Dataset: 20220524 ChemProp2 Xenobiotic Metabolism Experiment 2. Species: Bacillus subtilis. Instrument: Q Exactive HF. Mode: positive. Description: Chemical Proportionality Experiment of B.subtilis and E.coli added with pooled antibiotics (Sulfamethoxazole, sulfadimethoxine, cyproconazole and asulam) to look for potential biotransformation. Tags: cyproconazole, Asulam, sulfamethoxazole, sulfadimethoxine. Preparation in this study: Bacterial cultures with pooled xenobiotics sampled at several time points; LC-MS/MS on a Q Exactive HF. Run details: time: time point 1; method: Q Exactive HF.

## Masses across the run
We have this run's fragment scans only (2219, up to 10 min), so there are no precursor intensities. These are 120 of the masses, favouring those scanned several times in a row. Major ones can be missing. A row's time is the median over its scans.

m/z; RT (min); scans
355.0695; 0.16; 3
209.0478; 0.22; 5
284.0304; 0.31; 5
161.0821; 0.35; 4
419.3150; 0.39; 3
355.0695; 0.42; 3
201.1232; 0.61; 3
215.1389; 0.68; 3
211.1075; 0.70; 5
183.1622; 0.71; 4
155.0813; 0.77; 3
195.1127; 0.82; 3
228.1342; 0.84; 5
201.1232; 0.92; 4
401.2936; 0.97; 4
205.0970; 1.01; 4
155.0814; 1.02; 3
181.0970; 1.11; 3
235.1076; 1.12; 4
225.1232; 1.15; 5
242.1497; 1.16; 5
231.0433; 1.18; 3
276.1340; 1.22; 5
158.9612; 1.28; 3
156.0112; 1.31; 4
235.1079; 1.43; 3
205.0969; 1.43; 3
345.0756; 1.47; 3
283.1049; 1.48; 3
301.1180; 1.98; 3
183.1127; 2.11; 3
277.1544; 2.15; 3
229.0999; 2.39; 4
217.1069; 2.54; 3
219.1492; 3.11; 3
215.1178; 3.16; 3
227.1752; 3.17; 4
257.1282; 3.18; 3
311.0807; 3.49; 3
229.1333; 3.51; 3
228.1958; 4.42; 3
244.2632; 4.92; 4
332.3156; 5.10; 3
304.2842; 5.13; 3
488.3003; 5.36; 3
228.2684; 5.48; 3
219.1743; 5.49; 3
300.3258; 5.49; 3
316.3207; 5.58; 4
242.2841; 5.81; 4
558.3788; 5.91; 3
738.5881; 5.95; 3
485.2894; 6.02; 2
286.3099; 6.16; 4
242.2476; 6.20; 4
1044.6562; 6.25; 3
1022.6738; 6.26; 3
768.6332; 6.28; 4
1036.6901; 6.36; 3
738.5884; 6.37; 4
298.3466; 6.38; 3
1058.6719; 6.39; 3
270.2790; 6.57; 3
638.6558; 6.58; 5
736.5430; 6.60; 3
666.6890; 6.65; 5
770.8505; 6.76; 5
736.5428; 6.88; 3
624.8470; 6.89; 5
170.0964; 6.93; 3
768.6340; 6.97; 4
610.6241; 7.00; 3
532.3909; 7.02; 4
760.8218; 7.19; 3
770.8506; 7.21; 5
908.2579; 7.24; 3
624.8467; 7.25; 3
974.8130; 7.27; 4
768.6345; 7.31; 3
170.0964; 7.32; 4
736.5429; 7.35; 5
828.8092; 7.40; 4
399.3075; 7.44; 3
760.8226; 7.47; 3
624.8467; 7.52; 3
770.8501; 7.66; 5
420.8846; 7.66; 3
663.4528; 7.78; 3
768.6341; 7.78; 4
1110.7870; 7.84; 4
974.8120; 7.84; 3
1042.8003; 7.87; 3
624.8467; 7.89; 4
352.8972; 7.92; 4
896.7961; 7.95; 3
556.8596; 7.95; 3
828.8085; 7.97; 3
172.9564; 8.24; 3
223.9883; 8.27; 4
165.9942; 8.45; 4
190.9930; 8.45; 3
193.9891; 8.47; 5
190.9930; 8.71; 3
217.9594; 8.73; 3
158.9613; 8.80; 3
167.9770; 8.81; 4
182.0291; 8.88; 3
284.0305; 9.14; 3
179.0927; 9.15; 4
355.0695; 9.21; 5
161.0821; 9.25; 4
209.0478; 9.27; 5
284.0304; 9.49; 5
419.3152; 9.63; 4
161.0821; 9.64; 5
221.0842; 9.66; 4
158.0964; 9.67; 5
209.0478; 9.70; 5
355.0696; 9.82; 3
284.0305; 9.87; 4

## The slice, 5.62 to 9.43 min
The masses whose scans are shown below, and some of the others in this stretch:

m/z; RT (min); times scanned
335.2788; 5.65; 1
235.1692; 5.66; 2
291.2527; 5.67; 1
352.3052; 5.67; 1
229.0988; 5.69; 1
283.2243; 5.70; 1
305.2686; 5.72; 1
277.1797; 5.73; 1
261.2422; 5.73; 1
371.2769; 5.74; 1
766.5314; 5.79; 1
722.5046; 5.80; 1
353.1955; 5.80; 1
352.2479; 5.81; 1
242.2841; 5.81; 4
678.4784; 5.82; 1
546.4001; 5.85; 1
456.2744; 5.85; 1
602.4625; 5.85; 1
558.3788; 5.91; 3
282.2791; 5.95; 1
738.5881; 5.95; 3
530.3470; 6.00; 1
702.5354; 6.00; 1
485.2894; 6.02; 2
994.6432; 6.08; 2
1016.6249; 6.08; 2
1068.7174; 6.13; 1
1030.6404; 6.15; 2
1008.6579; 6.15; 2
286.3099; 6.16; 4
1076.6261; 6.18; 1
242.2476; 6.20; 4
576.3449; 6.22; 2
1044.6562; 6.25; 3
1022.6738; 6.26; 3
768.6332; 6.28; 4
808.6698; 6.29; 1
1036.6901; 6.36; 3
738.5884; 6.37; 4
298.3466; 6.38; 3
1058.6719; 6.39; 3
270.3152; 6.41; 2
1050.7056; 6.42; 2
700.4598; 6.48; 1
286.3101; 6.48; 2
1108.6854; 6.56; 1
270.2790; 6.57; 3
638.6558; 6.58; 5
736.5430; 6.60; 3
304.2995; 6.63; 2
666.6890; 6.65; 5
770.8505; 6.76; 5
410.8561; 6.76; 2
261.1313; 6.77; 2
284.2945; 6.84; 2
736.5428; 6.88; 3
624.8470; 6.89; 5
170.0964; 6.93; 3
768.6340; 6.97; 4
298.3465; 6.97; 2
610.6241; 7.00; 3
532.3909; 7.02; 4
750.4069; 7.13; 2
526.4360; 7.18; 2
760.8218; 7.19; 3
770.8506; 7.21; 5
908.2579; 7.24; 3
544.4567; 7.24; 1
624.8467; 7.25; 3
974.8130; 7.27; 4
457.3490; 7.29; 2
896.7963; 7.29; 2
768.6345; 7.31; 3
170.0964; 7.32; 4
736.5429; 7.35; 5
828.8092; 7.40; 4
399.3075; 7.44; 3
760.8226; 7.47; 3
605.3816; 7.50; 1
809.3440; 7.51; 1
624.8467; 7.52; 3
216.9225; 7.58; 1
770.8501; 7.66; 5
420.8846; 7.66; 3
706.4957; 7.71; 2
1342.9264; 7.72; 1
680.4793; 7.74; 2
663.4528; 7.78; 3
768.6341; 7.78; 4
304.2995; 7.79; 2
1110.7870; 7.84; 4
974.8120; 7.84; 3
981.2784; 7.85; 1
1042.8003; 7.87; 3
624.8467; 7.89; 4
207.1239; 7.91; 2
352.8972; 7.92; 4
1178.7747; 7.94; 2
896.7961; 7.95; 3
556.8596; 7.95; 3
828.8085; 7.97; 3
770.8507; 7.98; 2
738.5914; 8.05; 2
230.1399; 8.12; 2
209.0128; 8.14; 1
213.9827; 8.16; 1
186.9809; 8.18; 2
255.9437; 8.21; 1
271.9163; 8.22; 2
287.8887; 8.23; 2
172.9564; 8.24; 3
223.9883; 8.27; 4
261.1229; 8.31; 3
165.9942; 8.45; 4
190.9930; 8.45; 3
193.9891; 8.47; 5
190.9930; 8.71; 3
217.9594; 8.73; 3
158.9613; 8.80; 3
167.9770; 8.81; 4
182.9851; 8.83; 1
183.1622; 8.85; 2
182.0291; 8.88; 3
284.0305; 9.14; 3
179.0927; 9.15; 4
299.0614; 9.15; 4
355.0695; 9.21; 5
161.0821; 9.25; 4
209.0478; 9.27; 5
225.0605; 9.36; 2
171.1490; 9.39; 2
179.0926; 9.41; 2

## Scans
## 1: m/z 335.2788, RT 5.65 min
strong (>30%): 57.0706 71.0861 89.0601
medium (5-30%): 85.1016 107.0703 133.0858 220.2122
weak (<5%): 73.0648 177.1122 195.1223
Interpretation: Tentatively 2-[2-[2-(2-decoxyethoxy)ethoxy]ethoxy]ethanol, CCCCCCCCCCOCCOCCOCCOCCO or a related isomer (C18H38O5, [M+H]+). (p = 0.70). Likely class: Organooxygen compounds.
Peak formulas, by exact mass: m/z 57.0706 C4H9+; m/z 71.0861 C5H11+; m/z 85.1016 C6H13+; m/z 107.0703 C4H11O3+; m/z 195.1223 C8H19O5+

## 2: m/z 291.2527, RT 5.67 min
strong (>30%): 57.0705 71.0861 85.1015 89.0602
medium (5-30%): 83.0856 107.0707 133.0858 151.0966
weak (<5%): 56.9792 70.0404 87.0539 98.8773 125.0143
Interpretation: Tentatively 2-[2-(2-decoxyethoxy)ethoxy]ethanol, CCCCCCCCCCOCCOCCOCCO or a related isomer (C16H34O4, [M+H]+). (p = 0.53). Likely class: Organooxygen compounds.
Peak formulas, by exact mass: m/z 57.0705 C4H9+; m/z 71.0861 C5H11+; m/z 83.0856 C6H11+; m/z 85.1015 C6H13+; m/z 107.0707 C4H11O3+; m/z 151.0966 C6H15O4+

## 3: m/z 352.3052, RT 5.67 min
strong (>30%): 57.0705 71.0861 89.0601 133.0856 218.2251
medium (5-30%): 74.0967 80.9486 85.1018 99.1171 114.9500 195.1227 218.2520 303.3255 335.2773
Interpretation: Elutes with scan 1, and the two masses fit one molecule, C18H38O5, as [M+H]+ there and [M+NH4]+ here. Tentatively 2-[2-[2-(2-decoxyethoxy)ethoxy]ethoxy]ethanol, CCCCCCCCCCOCCOCCOCCOCCO or a related isomer (C18H38O5, [M+NH4]+). (p = 0.55). Likely class: Organooxygen compounds.
Peak formulas, by exact mass: m/z 57.0705 C4H9+; m/z 71.0861 C5H11+; m/z 85.1018 C6H13+; m/z 99.1171 C7H15+; m/z 195.1227 C8H19O5+

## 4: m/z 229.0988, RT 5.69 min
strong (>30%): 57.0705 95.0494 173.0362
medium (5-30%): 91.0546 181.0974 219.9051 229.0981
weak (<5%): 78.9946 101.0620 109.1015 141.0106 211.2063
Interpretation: Ion C11H18O3P+, likely [M+H]+ of C11H17O3P; structure open. (p = 0.82). Likely class: Benzene and substituted derivatives.
Candidates for C11H17O3P [M+H]+, with the chance of each: 0.10 (4-tert-butylphenoxy)-methylphosphinic acid, CC(C)(C)c1ccc(OP(C)(=O)O)cc1; 0.05 [butoxy(methyl)phosphoryl]oxybenzene, CCCCOP(C)(=O)Oc1ccccc1; 0.85 something else
Peak formulas, by exact mass: m/z 57.0705 C4H9+; m/z 91.0546 C7H7+; m/z 173.0362 C7H10O3P+; m/z 229.0981 precursor

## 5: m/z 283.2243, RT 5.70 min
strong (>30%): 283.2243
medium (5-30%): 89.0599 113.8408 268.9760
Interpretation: Ion formula probably C15H32NaO3+. A better scan would help confirm this.

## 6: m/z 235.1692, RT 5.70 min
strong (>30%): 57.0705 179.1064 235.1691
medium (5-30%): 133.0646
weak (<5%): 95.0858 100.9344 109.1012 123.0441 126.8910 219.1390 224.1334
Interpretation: [M+H]+ of C15H22O2, probably 3,5-Ditert-butyl-4-hydroxybenzaldehyde, CC(C)(C)c1cc(C=O)cc(C(C)(C)C)c1O. (p = 0.87).
Candidates for C15H22O2 [M+H]+, with the chance of each: 0.87 3,5-Ditert-butyl-4-hydroxybenzaldehyde, CC(C)(C)c1cc(C=O)cc(C(C)(C)C)c1O; 0.06 3,5-Di-tert-butylsalicylaldehyde, CC(C)(C)c1cc(C=O)c(O)c(C(C)(C)C)c1; 0.07 something else
Peak formulas, by exact mass: m/z 57.0705 C4H9+; m/z 95.0858 C7H11+; m/z 109.1012 C8H13+; m/z 123.0441 C7H7O2+; m/z 133.0646 C9H9O+; m/z 179.1064 C11H15O2+; m/z 219.1390 C14H19O2+; m/z 235.1691 precursor

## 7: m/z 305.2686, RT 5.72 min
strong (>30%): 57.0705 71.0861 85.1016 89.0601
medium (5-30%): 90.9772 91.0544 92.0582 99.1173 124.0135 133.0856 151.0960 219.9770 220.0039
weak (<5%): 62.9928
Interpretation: Tentatively 2-[2-(2-undecoxyethoxy)ethoxy]ethanol, CCCCCCCCCCCOCCOCCOCCO or a related isomer (C17H36O4, [M+H]+). (p = 0.69).
Peak formulas, by exact mass: m/z 57.0705 C4H9+; m/z 71.0861 C5H11+; m/z 85.1016 C6H13+; m/z 91.0544 C7H7+; m/z 99.1173 C7H15+; m/z 151.0960 C6H15O4+

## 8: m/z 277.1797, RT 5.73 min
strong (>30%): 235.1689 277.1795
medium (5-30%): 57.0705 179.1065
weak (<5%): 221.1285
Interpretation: Tentatively (2,6-ditert-butyl-4-formylphenyl) acetate, CC(=O)Oc1c(C(C)(C)C)cc(C=O)cc1C(C)(C)C or a related isomer (C17H24O3, [M+H]+). (p = 0.51).
Candidates for C17H24O3 [M+H]+, with the chance of each: 0.31 (2,6-ditert-butyl-4-formylphenyl) acetate, CC(=O)Oc1c(C(C)(C)C)cc(C=O)cc1C(C)(C)C; 0.05 (2,4-ditert-butyl-6-formylphenyl) acetate, CC(=O)Oc1c(C=O)cc(C(C)(C)C)cc1C(C)(C)C; 0.03 (3,6-ditert-butyl-2-formylphenyl) acetate, CC(=O)Oc1c(C(C)(C)C)ccc(C(C)(C)C)c1C=O; 0.03 CC(=O)OC=C1C=C(C(C)(C)C)C(=O)C(C(C)(C)C)=C1; 0.58 something else
Peak formulas, by exact mass: m/z 57.0705 C4H9+; m/z 179.1065 C11H15O2+; m/z 235.1689 C15H23O2+; m/z 277.1795 precursor

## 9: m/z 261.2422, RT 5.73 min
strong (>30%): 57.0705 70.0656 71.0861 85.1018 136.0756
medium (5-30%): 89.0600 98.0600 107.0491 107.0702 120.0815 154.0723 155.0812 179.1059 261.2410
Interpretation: Small ions: 107.0702 C4H11O3+, 89.0600 C4H9O2+. No formula scored well. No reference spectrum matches.

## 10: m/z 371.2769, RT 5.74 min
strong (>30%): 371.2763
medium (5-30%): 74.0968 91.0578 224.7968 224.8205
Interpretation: Reads as siloxane background ion. A better scan would help confirm this. (p = 0.93)

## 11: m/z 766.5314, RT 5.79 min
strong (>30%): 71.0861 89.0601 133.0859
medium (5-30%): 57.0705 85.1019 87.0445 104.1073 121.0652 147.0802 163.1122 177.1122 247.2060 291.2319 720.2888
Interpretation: Tentatively CCCCCCCCCc1ccc(OCCOCCOCCOCCOCCOCCOCCOCCOCCOCCOCCOCCO)cc1 or a related isomer (C39H72O13, [M+NH4]+). (p = 0.53). Likely class: Phenol ethers.
Candidates for C39H72O13 [M+NH4]+, with the chance of each: 0.34 CCCCCCCCCc1ccc(OCCOCCOCCOCCOCCOCCOCCOCCOCCOCCOCCOCCO)cc1; 0.10 CCCCCCC(C)(C)c1ccc(OCCOCCOCCOCCOCCOCCOCCOCCOCCOCCOCCOCCO)cc1; 0.06 CCC(C)CCC(CC)c1ccc(OCCOCCOCCOCCOCCOCCOCCOCCOCCOCCOCCOCCO)cc1; 0.03 CCCCC(CCCC)c1ccc(OCCOCCOCCOCCOCCOCCOCCOCCOCCOCCOCCOCCO)cc1; 0.47 something else
Peak formulas, by exact mass: m/z 57.0705 C4H9+; m/z 71.0861 C5H11+; m/z 85.1019 C6H13+; m/z 87.0445 C4H7O2+; m/z 89.0601 C4H9O2+; m/z 121.0652 C8H9O+; m/z 133.0859 C6H13O3+; m/z 147.0802 C10H11O+; m/z 163.1122 C11H15O+; m/z 177.1122 C8H17O4+; m/z 247.2060 C17H27O+; m/z 291.2319 C19H31O2+

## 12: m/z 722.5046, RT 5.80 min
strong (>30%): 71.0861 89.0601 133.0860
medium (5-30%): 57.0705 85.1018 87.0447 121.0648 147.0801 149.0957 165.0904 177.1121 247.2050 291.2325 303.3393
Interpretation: Tentatively CCCCCCCCCc1ccc(OCCOCCOCCOCCOCCOCCOCCOCCOCCOCCOCCO)cc1 or a related isomer (C37H68O12, [M+NH4]+). (p = 0.53). Likely class: Phenol ethers.
Candidates for C37H68O12 [M+NH4]+, with the chance of each: 0.37 CCCCCCCCCc1ccc(OCCOCCOCCOCCOCCOCCOCCOCCOCCOCCOCCO)cc1; 0.11 CCCCCCC(C)(C)c1ccc(OCCOCCOCCOCCOCCOCCOCCOCCOCCOCCOCCO)cc1; 0.06 CCC(C)CCC(CC)c1ccc(OCCOCCOCCOCCOCCOCCOCCOCCOCCOCCOCCO)cc1; 0.46 something else
Peak formulas, by exact mass: m/z 57.0705 C4H9+; m/z 71.0861 C5H11+; m/z 85.1018 C6H13+; m/z 87.0447 C4H7O2+; m/z 89.0601 C4H9O2+; m/z 121.0648 C8H9O+; m/z 133.0860 C6H13O3+; m/z 147.0801 C10H11O+; m/z 149.0957 C10H13O+; m/z 165.0904 C10H13O2+; m/z 177.1121 C8H17O4+; m/z 247.2050 C17H27O+; m/z 291.2325 C19H31O2+

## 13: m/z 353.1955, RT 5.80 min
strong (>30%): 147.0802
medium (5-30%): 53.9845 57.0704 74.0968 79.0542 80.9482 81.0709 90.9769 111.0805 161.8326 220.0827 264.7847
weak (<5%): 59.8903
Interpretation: Ion C19H29O6+, likely [M+H]+ of C19H28O6; structure open. A better scan would help confirm this. (p = 0.84).
Peak formulas, by exact mass: m/z 57.0704 C4H9+; m/z 79.0542 C6H7+; m/z 111.0805 C7H11O+; m/z 147.0802 C10H11O+

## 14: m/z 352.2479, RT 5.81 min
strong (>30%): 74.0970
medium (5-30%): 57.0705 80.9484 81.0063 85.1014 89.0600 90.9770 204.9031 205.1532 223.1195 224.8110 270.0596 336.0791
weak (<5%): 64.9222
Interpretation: Ion formula probably C20H34NO4+. (p = 0.64).
Peak formulas, by exact mass: m/z 57.0705 C4H9+; m/z 74.0970 C4H12N+; m/z 85.1014 C6H13+

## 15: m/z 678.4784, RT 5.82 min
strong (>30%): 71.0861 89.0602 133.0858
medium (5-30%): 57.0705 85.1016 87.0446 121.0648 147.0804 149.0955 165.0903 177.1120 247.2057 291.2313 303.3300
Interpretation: Ion C35H68NO11+, likely [M+NH4]+ of C35H64O11; structure open. (p = 0.98). Likely class: Phenol ethers.
Candidates for C35H64O11 [M+NH4]+, with the chance of each: 0.29 CCCCCCCCCc1ccc(OCCOCCOCCOCCOCCOCCOCCOCCOCCOCCO)cc1; 0.14 CCCCCCC(C)(C)c1ccc(OCCOCCOCCOCCOCCOCCOCCOCCOCCOCCO)cc1; 0.06 CC(C)C(C)CC(C)(C)c1ccc(OCCOCCOCCOCCOCCOCCOCCOCCOCCOCCO)cc1; 0.03 CC(C)CCCCCCc1ccc(OCCOCCOCCOCCOCCOCCOCCOCCOCCOCCO)cc1; 0.48 something else
Peak formulas, by exact mass: m/z 57.0705 C4H9+; m/z 71.0861 C5H11+; m/z 85.1016 C6H13+; m/z 87.0446 C4H7O2+; m/z 89.0602 C4H9O2+; m/z 121.0648 C8H9O+; m/z 133.0858 C6H13O3+; m/z 147.0804 C10H11O+; m/z 149.0955 C10H13O+; m/z 165.0903 C10H13O2+; m/z 177.1120 C8H17O4+; m/z 247.2057 C17H27O+; m/z 291.2313 C19H31O2+

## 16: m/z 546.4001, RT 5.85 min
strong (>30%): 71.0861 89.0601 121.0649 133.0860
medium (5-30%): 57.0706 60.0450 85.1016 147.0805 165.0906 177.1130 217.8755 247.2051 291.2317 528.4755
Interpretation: Tentatively CCCCCCCCCc1ccc(OCCOCCOCCOCCOCCOCCOCCO)cc1 (C29H52O8, [M+NH4]+). (p = 0.53).
Candidates for C29H52O8 [M+NH4]+, with the chance of each: 0.53 CCCCCCCCCc1ccc(OCCOCCOCCOCCOCCOCCOCCO)cc1; 0.09 CCCCCCC(C)(C)c1ccc(OCCOCCOCCOCCOCCOCCOCCO)cc1; 0.04 CCC(C)CCC(CC)c1ccc(OCCOCCOCCOCCOCCOCCOCCO)cc1; 0.34 something else
Peak formulas, by exact mass: m/z 57.0706 C4H9+; m/z 71.0861 C5H11+; m/z 85.1016 C6H13+; m/z 121.0649 C8H9O+; m/z 147.0805 C10H11O+; m/z 165.0906 C10H13O2+; m/z 247.2051 C17H27O+; m/z 291.2317 C19H31O2+

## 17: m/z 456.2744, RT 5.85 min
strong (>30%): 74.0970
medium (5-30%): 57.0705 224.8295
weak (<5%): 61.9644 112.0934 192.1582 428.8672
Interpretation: Ion formula probably C27H38NO5+. (p = 0.65).
Candidates for C27H37NO5 [M+H]+, with the chance of each: 0.16 CCCC(C(=O)N(CC)CC)C(C)c1cc(OCCc2ccccc2)cc(OCC(=O)O)c1; 0.84 something else
Peak formulas, by exact mass: m/z 57.0705 C4H9+; m/z 74.0970 C4H12N+

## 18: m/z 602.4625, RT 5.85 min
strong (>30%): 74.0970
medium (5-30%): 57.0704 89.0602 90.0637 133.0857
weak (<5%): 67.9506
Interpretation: Small ions: 133.0857 C6H13O3+, 89.0602 C4H9O2+, 57.0704 C4H9+. No formula scored well. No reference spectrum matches.

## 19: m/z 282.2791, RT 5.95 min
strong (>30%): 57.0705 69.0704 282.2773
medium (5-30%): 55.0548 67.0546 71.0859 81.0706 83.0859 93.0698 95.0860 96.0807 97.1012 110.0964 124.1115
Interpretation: Small ions: 110.0964 C7H12N+, 97.1012 C7H13+, 96.0807 C6H10N+, 95.0860 C7H11+, 83.0859 C6H11+, 71.0859 C5H11+, 69.0704 C5H9+, 67.0546 C5H7+. No formula scored well. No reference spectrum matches.

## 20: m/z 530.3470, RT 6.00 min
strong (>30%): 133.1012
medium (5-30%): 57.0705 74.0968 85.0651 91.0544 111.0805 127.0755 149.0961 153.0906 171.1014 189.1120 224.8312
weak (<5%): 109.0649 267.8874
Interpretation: Ion C31H48NO6+, likely [M+NH4]+ of C31H44O6; structure open. (p = 0.88). Likely class: Benzene and substituted derivatives.
Peak formulas, by exact mass: m/z 57.0705 C4H9+; m/z 85.0651 C5H9O+; m/z 91.0544 C7H7+; m/z 111.0805 C7H11O+; m/z 127.0755 C7H11O2+; m/z 133.1012 C10H13+; m/z 149.0961 C10H13O+; m/z 153.0906 C9H13O2+; m/z 171.1014 C9H15O3+; m/z 189.1120 C9H17O4+

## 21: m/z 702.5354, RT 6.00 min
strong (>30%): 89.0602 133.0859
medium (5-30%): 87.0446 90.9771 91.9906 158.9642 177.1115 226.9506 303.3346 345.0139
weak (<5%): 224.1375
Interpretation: Tentatively CCCCCCCCCCCCCOCCOCCOCCOCCOCCOCCOCCOCCOCCOCCOCCO or a related isomer (C35H72O12, [M+NH4]+). (p = 0.59). Likely class: Organooxygen compounds.
Peak formulas, by exact mass: m/z 87.0446 C4H7O2+; m/z 89.0602 C4H9O2+; m/z 133.0859 C6H13O3+; m/z 177.1115 C8H17O4+

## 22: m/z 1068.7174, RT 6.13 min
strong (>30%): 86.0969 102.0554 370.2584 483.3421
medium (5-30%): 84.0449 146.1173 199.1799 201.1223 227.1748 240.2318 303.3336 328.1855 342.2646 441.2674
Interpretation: Small ions: 146.1173 C7H16NO2+, 102.0554 C4H8NO2+, 86.0969 C5H12N+, 84.0449 C4H6NO+. No formula scored well. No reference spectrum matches. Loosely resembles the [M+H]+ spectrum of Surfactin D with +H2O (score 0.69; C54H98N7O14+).

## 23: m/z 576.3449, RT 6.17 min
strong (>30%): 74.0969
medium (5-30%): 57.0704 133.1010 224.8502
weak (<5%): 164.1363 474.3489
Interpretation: Small ions: 133.1010 C10H13+, 74.0969 C4H12N+, 57.0704 C4H9+. No formula scored well. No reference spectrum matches.

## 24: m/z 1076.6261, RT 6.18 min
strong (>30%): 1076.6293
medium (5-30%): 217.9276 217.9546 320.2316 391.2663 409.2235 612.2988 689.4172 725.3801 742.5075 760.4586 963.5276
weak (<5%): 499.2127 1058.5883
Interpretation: Ion C52H91KN7O14+, likely [M+K]+ of C52H91N7O14; structure open. Another ion of the same compound would help confirm this. (p = 0.75).
Peak formulas, by exact mass: m/z 391.2663 C16H35N6O5+; m/z 409.2235 C23H29N4O3+; m/z 963.5276 C45H78KN7O13+•; m/z 1076.6293 precursor

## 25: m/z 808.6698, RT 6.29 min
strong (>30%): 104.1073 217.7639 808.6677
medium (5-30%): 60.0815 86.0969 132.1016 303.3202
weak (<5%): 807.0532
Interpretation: Small ions: 132.1016 C6H14NO2+, 104.1073 C5H14NO+, 86.0969 C5H12N+. No formula scored well. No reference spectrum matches.

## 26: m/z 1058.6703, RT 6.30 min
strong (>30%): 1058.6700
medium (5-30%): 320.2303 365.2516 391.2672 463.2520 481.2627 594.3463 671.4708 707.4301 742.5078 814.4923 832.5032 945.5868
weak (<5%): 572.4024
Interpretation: Ion C53H93N7NaO13+, likely [M+Na]+ of C53H93N7O13; structure open. (p = 0.99). Likely class: Peptidomimetics.
Peak formulas, by exact mass: m/z 945.5868 C47H82N6NaO12+; m/z 1058.6700 precursor

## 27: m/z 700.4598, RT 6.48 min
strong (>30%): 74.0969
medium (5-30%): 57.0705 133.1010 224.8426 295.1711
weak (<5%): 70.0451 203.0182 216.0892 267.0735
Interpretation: Small ions: 133.1010 C10H13+, 74.0969 C4H12N+. No formula scored well. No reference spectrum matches.

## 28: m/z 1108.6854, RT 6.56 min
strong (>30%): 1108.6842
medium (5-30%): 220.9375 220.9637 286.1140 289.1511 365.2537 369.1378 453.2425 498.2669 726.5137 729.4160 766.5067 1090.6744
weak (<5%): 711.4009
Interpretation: Neutral losses: H2O to 1090.6744. No formula scored well. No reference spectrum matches.

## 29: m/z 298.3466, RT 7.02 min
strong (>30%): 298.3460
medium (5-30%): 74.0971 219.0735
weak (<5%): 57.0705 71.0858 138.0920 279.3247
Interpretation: Composition C20H44N+; not identified further. (p = 1.00). Likely class: Organonitrogen compounds.
Peak formulas, by exact mass: m/z 57.0705 C4H9+; m/z 71.0858 C5H11+; m/z 74.0971 C4H12N+; m/z 298.3460 precursor

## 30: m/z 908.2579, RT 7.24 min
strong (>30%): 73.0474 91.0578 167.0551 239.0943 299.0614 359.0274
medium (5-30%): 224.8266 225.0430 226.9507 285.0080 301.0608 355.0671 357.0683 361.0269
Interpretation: No formula scored well. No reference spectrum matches.

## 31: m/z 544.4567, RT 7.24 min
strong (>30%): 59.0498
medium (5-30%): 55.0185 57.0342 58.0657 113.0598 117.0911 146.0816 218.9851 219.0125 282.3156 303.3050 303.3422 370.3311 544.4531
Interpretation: Ion formula probably C31H62NO6+. (p = 0.68).
Peak formulas, by exact mass: m/z 55.0185 C3H3O+; m/z 57.0342 C3H5O+; m/z 58.0657 C3H8N+; m/z 59.0498 C3H7O+; m/z 113.0598 C6H9O2+; m/z 117.0911 C6H13O2+; m/z 146.0816 C6H12NO3+; m/z 282.3156 C19H40N+; m/z 370.3311 C22H44NO3+; m/z 544.4531 precursor

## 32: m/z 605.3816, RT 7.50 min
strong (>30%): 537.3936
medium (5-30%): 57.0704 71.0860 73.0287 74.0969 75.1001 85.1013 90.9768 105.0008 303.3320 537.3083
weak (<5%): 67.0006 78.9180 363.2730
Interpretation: Small ions: 85.1013 C6H13+, 74.0969 C4H12N+, 73.0287 C3H5O2+, 71.0860 C5H11+. No formula scored well. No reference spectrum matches.

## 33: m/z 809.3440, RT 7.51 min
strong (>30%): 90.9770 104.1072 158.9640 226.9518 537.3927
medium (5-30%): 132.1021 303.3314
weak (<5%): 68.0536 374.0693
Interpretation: Small ions: 132.1021 C6H14NO2+, 104.1072 C5H14NO+. No formula scored well. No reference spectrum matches.

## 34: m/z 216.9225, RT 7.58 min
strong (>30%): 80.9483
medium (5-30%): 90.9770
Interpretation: Likely salt cluster ion: C2H2O4ClNa4+. (p = 0.97)

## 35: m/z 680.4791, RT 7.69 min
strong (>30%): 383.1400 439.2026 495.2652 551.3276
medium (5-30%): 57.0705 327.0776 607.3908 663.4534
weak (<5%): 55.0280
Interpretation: [M+NH4]+ of C42H63O4P, probably Tris(2,4-di-tert-butylphenyl)phosphate, CC(C)(C)c1ccc(OP(=O)(Oc2ccc(C(C)(C)C)cc2C(C)(C)C)Oc2ccc(C(C)(C)C)cc2C(C)(C)C)c(C(C)(C)C)c1. (p = 0.84). Likely class: Organic phosphoric acids and derivatives.
Candidates for C42H63O4P [M+NH4]+, with the chance of each: 0.84 Tris(2,4-di-tert-butylphenyl)phosphate, CC(C)(C)c1ccc(OP(=O)(Oc2ccc(C(C)(C)C)cc2C(C)(C)C)Oc2ccc(C(C)(C)C)cc2C(C)(C)C)c(C(C)(C)C)c1; 0.16 something else
Peak formulas, by exact mass: m/z 57.0705 C4H9+; m/z 327.0776 C18H16O4P+; m/z 383.1400 C22H24O4P+; m/z 439.2026 C26H32O4P+; m/z 495.2652 C30H40O4P+; m/z 551.3276 C34H48O4P+; m/z 607.3908 C38H56O4P+; m/z 663.4534 C42H64O4P+

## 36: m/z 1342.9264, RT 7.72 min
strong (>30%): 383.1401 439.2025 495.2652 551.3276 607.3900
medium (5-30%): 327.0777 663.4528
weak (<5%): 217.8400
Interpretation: Comes out with scan 35, and the two masses fit one molecule, C42H63O4P, as [M+NH4]+ there and [2M+NH4]+ here. [2M+NH4]+ of C42H63O4P, probably Tris(2,4-di-tert-butylphenyl)phosphate, CC(C)(C)c1ccc(OP(=O)(Oc2ccc(C(C)(C)C)cc2C(C)(C)C)Oc2ccc(C(C)(C)C)cc2C(C)(C)C)c(C(C)(C)C)c1. (p = 0.80). Likely class: Organic phosphoric acids and derivatives. Another ion of the same compound would help confirm this.
Peak formulas, by exact mass: m/z 327.0777 C18H16O4P+; m/z 383.1401 C22H24O4P+; m/z 439.2025 C26H32O4P+

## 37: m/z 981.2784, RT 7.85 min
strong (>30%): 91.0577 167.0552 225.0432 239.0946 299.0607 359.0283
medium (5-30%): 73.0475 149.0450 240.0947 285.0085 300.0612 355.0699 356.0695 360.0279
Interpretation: Reads as siloxane background ion. (p = 0.95)

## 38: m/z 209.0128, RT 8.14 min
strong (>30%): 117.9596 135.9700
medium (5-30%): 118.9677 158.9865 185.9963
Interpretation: Reads as inorganic or metal-containing ion. (p = 0.80)

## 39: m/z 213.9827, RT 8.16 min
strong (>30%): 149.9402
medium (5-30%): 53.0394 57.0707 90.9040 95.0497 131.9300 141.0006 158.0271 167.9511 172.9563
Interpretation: Reads as inorganic or metal-containing ion. A better scan would help confirm this. (p = 0.78)

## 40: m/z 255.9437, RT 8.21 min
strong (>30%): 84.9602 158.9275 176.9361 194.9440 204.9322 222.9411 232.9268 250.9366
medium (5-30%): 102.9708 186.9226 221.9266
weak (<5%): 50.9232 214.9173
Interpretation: Reads as inorganic or metal-containing ion. (p = 0.80)

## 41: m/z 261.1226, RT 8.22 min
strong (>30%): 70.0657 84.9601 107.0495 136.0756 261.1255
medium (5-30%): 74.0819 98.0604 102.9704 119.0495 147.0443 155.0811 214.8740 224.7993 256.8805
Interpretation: Small ions: 155.0811 C7H11N2O2+, 136.0756 C8H10NO+, 107.0495 C7H7O+, 98.0604 C5H8NO+. No formula scored well. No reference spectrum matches.

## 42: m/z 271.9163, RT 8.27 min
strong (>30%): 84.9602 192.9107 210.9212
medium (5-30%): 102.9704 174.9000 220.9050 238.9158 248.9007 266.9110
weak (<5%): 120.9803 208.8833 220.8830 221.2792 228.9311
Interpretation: Reads as inorganic or metal-containing ion. (p = 0.80)

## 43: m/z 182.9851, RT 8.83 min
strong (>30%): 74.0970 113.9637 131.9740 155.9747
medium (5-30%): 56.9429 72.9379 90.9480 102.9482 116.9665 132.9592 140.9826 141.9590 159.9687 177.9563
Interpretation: Reads as inorganic or metal-containing ion. (p = 0.80)

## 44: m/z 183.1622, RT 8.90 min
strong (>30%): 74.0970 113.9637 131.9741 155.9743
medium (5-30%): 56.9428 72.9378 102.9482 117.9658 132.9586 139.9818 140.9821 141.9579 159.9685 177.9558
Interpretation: No formula scored well. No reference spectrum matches.

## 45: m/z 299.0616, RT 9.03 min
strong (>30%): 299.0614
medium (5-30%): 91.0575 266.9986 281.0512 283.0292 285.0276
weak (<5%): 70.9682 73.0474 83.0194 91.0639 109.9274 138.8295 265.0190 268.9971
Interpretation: Reads as metal adduct ion. (p = 0.52)

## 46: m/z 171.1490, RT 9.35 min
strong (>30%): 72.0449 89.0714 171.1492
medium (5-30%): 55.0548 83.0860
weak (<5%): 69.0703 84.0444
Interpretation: Ion C9H19N2O+, likely [M+H]+ of C9H18N2O; structure open. (p = 0.90).
Candidates for C9H18N2O [M+H]+, with the chance of each: 0.28 3-Cyclohexyl-1,1-dimethylurea, CN(C)C(=O)NC1CCCCC1; 0.72 something else
Peak formulas, by exact mass: m/z 55.0548 C4H7+; m/z 69.0703 C5H9+; m/z 72.0449 C3H6NO+; m/z 83.0860 C6H11+; m/z 89.0714 C3H9N2O+; m/z 171.1492 precursor

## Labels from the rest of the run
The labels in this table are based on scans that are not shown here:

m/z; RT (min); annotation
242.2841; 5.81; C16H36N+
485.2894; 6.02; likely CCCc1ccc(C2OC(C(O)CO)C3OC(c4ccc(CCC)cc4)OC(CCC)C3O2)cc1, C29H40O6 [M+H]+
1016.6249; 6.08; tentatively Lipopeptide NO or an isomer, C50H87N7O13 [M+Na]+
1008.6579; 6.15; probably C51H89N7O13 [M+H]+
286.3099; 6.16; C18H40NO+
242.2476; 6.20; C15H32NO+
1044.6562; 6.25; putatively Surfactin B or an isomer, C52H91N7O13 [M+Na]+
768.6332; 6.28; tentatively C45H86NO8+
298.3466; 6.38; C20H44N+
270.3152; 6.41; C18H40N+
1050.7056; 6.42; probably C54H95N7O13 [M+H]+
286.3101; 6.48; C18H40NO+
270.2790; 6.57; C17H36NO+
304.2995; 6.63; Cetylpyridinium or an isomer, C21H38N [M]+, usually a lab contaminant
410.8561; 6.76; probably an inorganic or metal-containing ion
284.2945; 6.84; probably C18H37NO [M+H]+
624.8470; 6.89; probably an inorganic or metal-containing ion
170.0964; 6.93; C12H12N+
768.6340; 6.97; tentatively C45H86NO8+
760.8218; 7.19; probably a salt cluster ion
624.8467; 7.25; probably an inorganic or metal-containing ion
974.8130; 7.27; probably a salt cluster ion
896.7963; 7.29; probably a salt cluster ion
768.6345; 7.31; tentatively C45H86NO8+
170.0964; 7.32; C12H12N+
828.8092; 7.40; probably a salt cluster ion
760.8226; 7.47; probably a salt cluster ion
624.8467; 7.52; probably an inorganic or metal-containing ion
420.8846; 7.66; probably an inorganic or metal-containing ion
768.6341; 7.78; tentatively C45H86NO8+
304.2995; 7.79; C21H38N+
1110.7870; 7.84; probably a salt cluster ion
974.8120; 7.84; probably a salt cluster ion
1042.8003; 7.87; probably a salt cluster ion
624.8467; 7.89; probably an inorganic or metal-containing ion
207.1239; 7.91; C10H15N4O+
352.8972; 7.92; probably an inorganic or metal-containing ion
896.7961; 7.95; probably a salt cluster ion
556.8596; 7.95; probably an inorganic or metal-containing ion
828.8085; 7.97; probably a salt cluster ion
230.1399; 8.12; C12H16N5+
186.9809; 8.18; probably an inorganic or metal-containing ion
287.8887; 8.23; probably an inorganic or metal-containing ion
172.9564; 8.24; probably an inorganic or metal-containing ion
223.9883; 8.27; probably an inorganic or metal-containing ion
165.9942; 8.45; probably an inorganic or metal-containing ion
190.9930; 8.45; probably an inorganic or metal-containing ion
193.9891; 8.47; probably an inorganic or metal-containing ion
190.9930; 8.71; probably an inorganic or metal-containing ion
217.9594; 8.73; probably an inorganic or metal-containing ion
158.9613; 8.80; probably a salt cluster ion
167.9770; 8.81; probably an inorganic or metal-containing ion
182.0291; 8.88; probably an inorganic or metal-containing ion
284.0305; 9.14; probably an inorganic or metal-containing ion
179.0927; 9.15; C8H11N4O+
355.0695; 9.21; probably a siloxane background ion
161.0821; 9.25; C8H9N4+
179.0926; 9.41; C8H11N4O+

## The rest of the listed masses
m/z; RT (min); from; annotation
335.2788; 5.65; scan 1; tentatively 2-[2-[2-(2-decoxyethoxy)ethoxy]ethoxy]ethanol or an isomer, C18H38O5 [M+H]+, usually a lab contaminant
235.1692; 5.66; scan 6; likely 3,5-Ditert-butyl-4-hydroxybenzaldehyde, C15H22O2 [M+H]+, usually a lab contaminant
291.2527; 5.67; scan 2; tentatively 2-[2-(2-decoxyethoxy)ethoxy]ethanol or an isomer, C16H34O4 [M+H]+, usually a lab contaminant
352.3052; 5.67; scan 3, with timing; probably [M+NH4]+ of the molecule that gives 335.2788 (C18H38O5), usually a lab contaminant
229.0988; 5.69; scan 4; probably C11H17O3P [M+H]+
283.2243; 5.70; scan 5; tentatively C15H32NaO3+
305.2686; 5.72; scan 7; tentatively 2-[2-(2-undecoxyethoxy)ethoxy]ethanol or an isomer, C17H36O4 [M+H]+, usually a lab contaminant
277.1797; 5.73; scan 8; tentatively (2,6-ditert-butyl-4-formylphenyl) acetate or an isomer, C17H24O3 [M+H]+, usually a lab contaminant
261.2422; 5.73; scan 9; unassigned
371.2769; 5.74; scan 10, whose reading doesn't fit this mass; unassigned
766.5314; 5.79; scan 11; tentatively CCCCCCCCCc1ccc(OCCOCCOCCOCCOCCOCCOCCOCCOCCOCCOCCOCCO)cc1 or an isomer, C39H72O13 [M+NH4]+, usually a lab contaminant
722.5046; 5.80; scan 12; tentatively CCCCCCCCCc1ccc(OCCOCCOCCOCCOCCOCCOCCOCCOCCOCCOCCO)cc1 or an isomer, C37H68O12 [M+NH4]+, usually a lab contaminant
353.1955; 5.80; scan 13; probably C19H28O6 [M+H]+
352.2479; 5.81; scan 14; tentatively C20H34NO4+
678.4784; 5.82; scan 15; probably C35H64O11 [M+NH4]+, in a PEG-type series, so probably a contaminant
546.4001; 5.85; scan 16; tentatively CCCCCCCCCc1ccc(OCCOCCOCCOCCOCCOCCOCCO)cc1, C29H52O8 [M+NH4]+, usually a lab contaminant
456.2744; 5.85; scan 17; tentatively C27H38NO5+
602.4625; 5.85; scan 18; unassigned
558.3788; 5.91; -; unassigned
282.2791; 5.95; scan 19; unassigned
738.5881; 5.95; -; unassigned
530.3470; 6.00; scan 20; probably C31H44O6 [M+NH4]+
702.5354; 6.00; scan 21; tentatively CCCCCCCCCCCCCOCCOCCOCCOCCOCCOCCOCCOCCOCCOCCOCCO or an isomer, C35H72O12 [M+NH4]+, usually a lab contaminant
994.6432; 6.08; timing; probably [M+H]+ of the molecule that gives 1016.6249 (tentatively Lipopeptide NO or an isomer)
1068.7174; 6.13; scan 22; unassigned
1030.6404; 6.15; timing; probably [M+Na]+ of the molecule that gives 1008.6579 (C51H89N7O13)
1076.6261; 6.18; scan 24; probably C52H91N7O14 [M+K]+
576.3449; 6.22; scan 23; unassigned
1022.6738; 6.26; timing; probably [M+H]+ of the molecule that gives 1044.6562 (putatively Surfactin B or an isomer)
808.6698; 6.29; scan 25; unassigned
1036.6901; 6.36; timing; probably [M+H]+ of the molecule that gives 1058.6719 (C53H93N7O13)
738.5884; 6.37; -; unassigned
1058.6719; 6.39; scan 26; probably C53H93N7O13 [M+Na]+
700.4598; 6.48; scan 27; unassigned
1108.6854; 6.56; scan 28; unassigned
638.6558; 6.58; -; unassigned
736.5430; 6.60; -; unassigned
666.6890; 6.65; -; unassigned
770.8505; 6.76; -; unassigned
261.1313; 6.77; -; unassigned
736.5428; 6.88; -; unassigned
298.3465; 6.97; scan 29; C20H44N+
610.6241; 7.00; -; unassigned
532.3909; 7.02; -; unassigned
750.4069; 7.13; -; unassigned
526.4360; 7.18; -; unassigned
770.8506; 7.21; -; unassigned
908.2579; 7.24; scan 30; unassigned
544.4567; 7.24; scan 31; tentatively C31H62NO6+
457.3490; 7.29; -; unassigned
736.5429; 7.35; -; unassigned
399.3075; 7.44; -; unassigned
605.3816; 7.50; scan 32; unassigned
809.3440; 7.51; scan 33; unassigned
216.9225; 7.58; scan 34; probably a salt cluster ion
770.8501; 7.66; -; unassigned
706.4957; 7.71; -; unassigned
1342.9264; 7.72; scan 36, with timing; probably [2M+NH4]+ of the molecule that gives 680.4793 (likely Tris(2,4-di-tert-butylphenyl)phosphate), usually a lab contaminant
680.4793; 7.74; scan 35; likely Tris(2,4-di-tert-butylphenyl)phosphate, C42H63O4P [M+NH4]+, usually a lab contaminant
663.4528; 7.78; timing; probably [M+H]+ of the molecule that gives 680.4793 (likely Tris(2,4-di-tert-butylphenyl)phosphate), usually a lab contaminant
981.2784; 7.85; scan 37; probably a siloxane background ion
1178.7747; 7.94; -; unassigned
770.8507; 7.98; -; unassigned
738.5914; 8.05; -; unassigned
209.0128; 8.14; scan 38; probably an inorganic or metal-containing ion
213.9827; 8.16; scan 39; probably an inorganic or metal-containing ion
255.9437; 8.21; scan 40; probably an inorganic or metal-containing ion
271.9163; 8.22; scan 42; probably an inorganic or metal-containing ion
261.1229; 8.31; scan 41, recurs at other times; unassigned (perhaps background, or a peak's tail)
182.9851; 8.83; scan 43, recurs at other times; probably an inorganic or metal-containing ion (perhaps background, or a peak's tail)
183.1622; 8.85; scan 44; unassigned
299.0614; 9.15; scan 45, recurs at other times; probably a metal adduct ion (perhaps background, or a peak's tail)
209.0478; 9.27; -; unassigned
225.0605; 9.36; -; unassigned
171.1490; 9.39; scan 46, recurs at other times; probably C9H18N2O [M+H]+ (perhaps background, or a peak's tail)

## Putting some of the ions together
- At 5.65 min, 2 masses probably come from one molecule, tentatively 2-[2-[2-(2-decoxyethoxy)ethoxy]ethoxy]ethanol or an isomer (C18H38O5), usually a lab contaminant: 335.2788 [M+H]+ and 352.3052 [M+NH4]+.
- At 6.08 min, 2 masses probably come from one molecule, tentatively Lipopeptide NO or an isomer (C50H87N7O13): 1016.6249 [M+Na]+ and 994.6432 [M+H]+.
- At 6.15 min, 2 masses probably come from one molecule, C51H89N7O13: 1008.6579 [M+H]+ and 1030.6404 [M+Na]+.
- At 6.25 min, 2 masses probably come from one molecule, putatively Surfactin B or an isomer (C52H91N7O13): 1044.6562 [M+Na]+ and 1022.6738 [M+H]+.
- At 6.39 min, 2 masses probably come from one molecule, C53H93N7O13: 1058.6719 [M+Na]+ and 1036.6901 [M+H]+.
- At 7.74 min, 3 masses probably come from one molecule, likely Tris(2,4-di-tert-butylphenyl)phosphate (C42H63O4P), usually a lab contaminant: 680.4793 [M+NH4]+, 663.4528 [M+H]+ and 1342.9264 [2M+NH4]+.